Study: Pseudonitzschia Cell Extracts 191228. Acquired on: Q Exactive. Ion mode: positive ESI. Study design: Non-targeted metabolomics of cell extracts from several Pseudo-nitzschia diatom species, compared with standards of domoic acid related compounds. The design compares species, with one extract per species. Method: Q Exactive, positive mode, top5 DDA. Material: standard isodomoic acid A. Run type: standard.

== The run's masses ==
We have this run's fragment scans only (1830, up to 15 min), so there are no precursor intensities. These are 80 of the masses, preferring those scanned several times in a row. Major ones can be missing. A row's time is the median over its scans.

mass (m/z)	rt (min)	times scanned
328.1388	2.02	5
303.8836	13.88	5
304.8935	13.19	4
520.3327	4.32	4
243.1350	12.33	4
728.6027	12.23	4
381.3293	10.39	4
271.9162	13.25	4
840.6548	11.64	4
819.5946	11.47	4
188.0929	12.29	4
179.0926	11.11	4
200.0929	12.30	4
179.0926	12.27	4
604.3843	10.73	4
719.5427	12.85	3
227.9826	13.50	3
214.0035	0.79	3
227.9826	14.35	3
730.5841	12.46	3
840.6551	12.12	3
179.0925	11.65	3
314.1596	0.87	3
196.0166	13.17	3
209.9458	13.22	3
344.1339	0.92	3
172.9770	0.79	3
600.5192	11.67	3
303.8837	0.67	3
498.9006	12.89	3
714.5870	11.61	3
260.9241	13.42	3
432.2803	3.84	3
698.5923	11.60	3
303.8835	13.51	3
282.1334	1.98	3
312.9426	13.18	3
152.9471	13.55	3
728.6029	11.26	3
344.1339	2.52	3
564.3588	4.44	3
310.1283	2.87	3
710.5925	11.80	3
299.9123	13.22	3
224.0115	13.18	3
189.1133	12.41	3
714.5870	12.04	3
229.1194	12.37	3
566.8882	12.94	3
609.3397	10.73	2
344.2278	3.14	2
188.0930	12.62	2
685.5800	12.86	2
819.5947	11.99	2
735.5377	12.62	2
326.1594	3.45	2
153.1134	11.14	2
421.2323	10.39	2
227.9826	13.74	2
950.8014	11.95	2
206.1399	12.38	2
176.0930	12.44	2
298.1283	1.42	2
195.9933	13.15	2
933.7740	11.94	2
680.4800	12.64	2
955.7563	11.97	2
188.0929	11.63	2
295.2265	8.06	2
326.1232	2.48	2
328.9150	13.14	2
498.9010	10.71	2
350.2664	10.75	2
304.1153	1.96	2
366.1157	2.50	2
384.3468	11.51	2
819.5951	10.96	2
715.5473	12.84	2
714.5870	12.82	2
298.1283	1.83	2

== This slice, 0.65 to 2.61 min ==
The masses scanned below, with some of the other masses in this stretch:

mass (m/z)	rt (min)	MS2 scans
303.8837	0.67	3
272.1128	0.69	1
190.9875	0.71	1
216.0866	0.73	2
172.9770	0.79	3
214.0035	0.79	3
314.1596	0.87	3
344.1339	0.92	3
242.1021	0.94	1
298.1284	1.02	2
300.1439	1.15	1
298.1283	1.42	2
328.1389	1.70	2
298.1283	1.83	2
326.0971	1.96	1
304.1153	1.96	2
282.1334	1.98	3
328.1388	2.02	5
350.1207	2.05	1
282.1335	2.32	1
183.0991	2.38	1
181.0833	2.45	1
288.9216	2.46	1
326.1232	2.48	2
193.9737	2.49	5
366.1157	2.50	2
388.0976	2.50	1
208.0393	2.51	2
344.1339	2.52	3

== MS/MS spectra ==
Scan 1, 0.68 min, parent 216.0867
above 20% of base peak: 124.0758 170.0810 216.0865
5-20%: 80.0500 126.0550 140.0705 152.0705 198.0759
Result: Ion C9H14NO5+, likely [M+H]+ of C9H13NO5; structure open. Estimated probability 0.96.

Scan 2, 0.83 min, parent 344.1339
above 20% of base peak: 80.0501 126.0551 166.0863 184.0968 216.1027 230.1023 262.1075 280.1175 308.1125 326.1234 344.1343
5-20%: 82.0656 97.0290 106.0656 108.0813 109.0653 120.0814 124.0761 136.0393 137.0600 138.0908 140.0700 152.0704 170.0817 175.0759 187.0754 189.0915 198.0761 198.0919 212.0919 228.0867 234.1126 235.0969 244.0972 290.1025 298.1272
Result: Ion C15H22NO8+, likely [M+H]+ of C15H21NO8; structure open. Estimated probability 0.97.

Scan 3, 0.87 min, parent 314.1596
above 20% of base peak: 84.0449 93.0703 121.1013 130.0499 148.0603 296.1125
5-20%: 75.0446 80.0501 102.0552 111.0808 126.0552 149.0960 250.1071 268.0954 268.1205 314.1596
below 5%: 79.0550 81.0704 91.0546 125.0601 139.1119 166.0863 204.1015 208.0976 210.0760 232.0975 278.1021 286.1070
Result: [M+H]+ of C15H23NO6; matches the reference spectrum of CC(=CCNC(CCC(=O)O)C(=O)O)CCC=C(C)C(=O)O.

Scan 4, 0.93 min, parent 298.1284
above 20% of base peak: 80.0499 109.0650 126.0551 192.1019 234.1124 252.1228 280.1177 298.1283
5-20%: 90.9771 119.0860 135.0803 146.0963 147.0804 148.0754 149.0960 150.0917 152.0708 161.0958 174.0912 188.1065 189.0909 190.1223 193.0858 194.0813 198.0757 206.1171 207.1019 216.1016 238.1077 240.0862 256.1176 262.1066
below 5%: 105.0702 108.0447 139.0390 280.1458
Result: Ion C14H20NO6+, likely [M+H]+ of C14H19NO6; structure open. Estimated probability 0.82.

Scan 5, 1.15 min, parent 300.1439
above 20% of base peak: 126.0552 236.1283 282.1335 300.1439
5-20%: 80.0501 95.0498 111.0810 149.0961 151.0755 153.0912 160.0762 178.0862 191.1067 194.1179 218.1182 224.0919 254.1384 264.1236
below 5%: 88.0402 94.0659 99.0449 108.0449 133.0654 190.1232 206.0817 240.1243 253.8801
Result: Ion C14H22NO6+, likely [M+H]+ of C14H21NO6; structure open. Estimated probability 0.96.

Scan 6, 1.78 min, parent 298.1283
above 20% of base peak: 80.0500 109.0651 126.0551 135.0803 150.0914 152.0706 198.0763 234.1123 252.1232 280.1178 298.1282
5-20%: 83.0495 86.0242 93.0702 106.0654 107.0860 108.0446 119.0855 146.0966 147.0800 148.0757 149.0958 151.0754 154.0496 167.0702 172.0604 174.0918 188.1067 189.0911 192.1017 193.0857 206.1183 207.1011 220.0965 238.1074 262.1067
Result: Ion C14H20NO6+, likely [M+H]+ of C14H19NO6; structure open. Estimated probability 0.74.
Possible structures for C14H19NO6 [M+H]+ (probability): 0.36 CC(=CC=CCC(=O)O)C1CNC(C(=O)O)C1CC(=O)O; 0.64 not listed

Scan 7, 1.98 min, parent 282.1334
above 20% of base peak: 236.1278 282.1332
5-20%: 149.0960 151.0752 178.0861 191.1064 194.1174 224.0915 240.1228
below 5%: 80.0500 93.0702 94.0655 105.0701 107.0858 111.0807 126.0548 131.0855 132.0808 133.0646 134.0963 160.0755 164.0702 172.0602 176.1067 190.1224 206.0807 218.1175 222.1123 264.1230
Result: Ion C14H20NO5+, likely [M+H]+ of C14H19NO5; structure open. Estimated probability 0.96.
Possible structures for C14H19NO5 [M+H]+ (probability): 0.22 CC(=O)C=CC=C(C)C1CNC(C(=O)O)C1CC(=O)O (in silico); 0.78 not listed

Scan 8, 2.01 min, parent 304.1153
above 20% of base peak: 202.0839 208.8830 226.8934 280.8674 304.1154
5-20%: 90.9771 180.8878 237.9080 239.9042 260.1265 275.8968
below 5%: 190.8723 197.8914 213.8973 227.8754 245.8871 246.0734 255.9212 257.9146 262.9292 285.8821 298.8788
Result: Appears at about the same time as scan 7, and together they fit one molecule, C14H19NO5, as [M+H]+ there and [M+Na]+ here. So this ion is probably C14H19NNaO5+.

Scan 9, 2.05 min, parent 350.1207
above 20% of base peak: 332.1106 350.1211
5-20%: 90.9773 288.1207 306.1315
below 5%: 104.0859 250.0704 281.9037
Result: Tentative composition C15H21NNaO7+. Estimated probability 0.56.

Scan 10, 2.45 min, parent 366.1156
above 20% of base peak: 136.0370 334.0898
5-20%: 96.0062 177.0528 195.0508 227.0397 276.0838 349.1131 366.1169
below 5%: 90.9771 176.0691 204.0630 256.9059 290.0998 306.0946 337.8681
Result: The ion is C15H21NNaO8+. This ion alone may not settle the call. Estimated probability 0.97.

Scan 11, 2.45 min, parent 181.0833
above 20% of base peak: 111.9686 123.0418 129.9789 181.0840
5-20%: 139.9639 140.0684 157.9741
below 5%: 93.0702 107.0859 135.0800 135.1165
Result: Tentative composition C8H14NaO3+.

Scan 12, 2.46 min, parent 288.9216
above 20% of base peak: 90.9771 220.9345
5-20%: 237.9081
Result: Reads as inorganic or metal-containing ion. Estimated probability 0.80.

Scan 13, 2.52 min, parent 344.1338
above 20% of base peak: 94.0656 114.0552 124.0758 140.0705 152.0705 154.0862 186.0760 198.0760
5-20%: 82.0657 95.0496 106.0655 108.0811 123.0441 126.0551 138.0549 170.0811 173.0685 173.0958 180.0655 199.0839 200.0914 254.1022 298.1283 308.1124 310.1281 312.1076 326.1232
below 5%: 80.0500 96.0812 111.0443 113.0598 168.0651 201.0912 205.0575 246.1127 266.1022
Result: The ion is C15H22NO8+. Estimated probability 0.99.

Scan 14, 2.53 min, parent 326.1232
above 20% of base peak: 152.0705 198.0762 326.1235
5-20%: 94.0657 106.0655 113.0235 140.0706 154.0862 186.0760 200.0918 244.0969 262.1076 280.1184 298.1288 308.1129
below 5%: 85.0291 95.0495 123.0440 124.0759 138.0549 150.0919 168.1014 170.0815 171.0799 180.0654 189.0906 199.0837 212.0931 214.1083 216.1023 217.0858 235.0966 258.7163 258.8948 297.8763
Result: The ion is C15H20NO7+. Estimated probability 0.99.

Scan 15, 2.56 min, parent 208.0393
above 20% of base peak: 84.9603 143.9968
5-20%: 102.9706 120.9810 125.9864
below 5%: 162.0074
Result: Probably not a sample metabolite as such: calcium adduct ion, CaC7H10N3O2+. Estimated probability 0.80.

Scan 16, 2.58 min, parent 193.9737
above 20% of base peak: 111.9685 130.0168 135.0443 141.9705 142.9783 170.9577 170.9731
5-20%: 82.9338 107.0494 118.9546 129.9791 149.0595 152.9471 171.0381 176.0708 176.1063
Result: Reads as inorganic or metal-containing ion. Estimated probability 0.80.

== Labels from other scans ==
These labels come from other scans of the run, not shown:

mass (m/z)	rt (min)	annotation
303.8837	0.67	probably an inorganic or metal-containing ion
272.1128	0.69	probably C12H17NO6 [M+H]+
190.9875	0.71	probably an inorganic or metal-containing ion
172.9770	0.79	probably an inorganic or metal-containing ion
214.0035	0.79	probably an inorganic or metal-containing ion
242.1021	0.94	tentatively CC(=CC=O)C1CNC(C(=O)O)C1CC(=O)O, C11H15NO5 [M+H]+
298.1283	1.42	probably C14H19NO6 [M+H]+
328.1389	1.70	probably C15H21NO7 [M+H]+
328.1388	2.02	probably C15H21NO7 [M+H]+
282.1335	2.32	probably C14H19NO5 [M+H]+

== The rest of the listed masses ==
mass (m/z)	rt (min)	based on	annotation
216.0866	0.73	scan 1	probably C9H13NO5 [M+H]+
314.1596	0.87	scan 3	putatively CC(=CCNC(CCC(=O)O)C(=O)O)CCC=C(C)C(=O)O, C15H23NO6 [M+H]+
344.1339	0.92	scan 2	probably C15H21NO8 [M+H]+
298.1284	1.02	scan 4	probably C14H19NO6 [M+H]+
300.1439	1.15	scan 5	probably C14H21NO6 [M+H]+
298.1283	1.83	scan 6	probably C14H19NO6 [M+H]+
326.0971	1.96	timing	probably [M+2Na-H]+ of the molecule that gives 282.1334 (C14H19NO5)
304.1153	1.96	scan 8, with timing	probably [M+Na]+ of the molecule that gives 282.1334 (C14H19NO5)
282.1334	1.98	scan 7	probably C14H19NO5 [M+H]+
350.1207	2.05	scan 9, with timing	probably [M+Na]+ of the molecule that gives 328.1388 (C15H21NO7)
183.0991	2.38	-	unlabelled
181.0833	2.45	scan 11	tentatively C8H14NaO3+
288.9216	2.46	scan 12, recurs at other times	probably an inorganic or metal-containing ion (perhaps background, or a peak's tail)
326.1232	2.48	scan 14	C15H20NO7+
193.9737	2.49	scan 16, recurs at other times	probably an inorganic or metal-containing ion (perhaps background, or a peak's tail)
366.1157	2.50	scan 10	probably C15H21NNaO8+
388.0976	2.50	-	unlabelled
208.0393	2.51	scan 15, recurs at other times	probably a calcium adduct ion (perhaps background, or a peak's tail)
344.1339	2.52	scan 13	C15H22NO8+

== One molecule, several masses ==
- At 1.98 min, 3 masses probably come from one molecule, C14H19NO5: 282.1334 [M+H]+, 304.1153 [M+Na]+ and 326.0971 [M+2Na-H]+.
- At 2.02 min, 2 masses probably come from one molecule, C15H21NO7: 328.1388 [M+H]+ and 350.1207 [M+Na]+.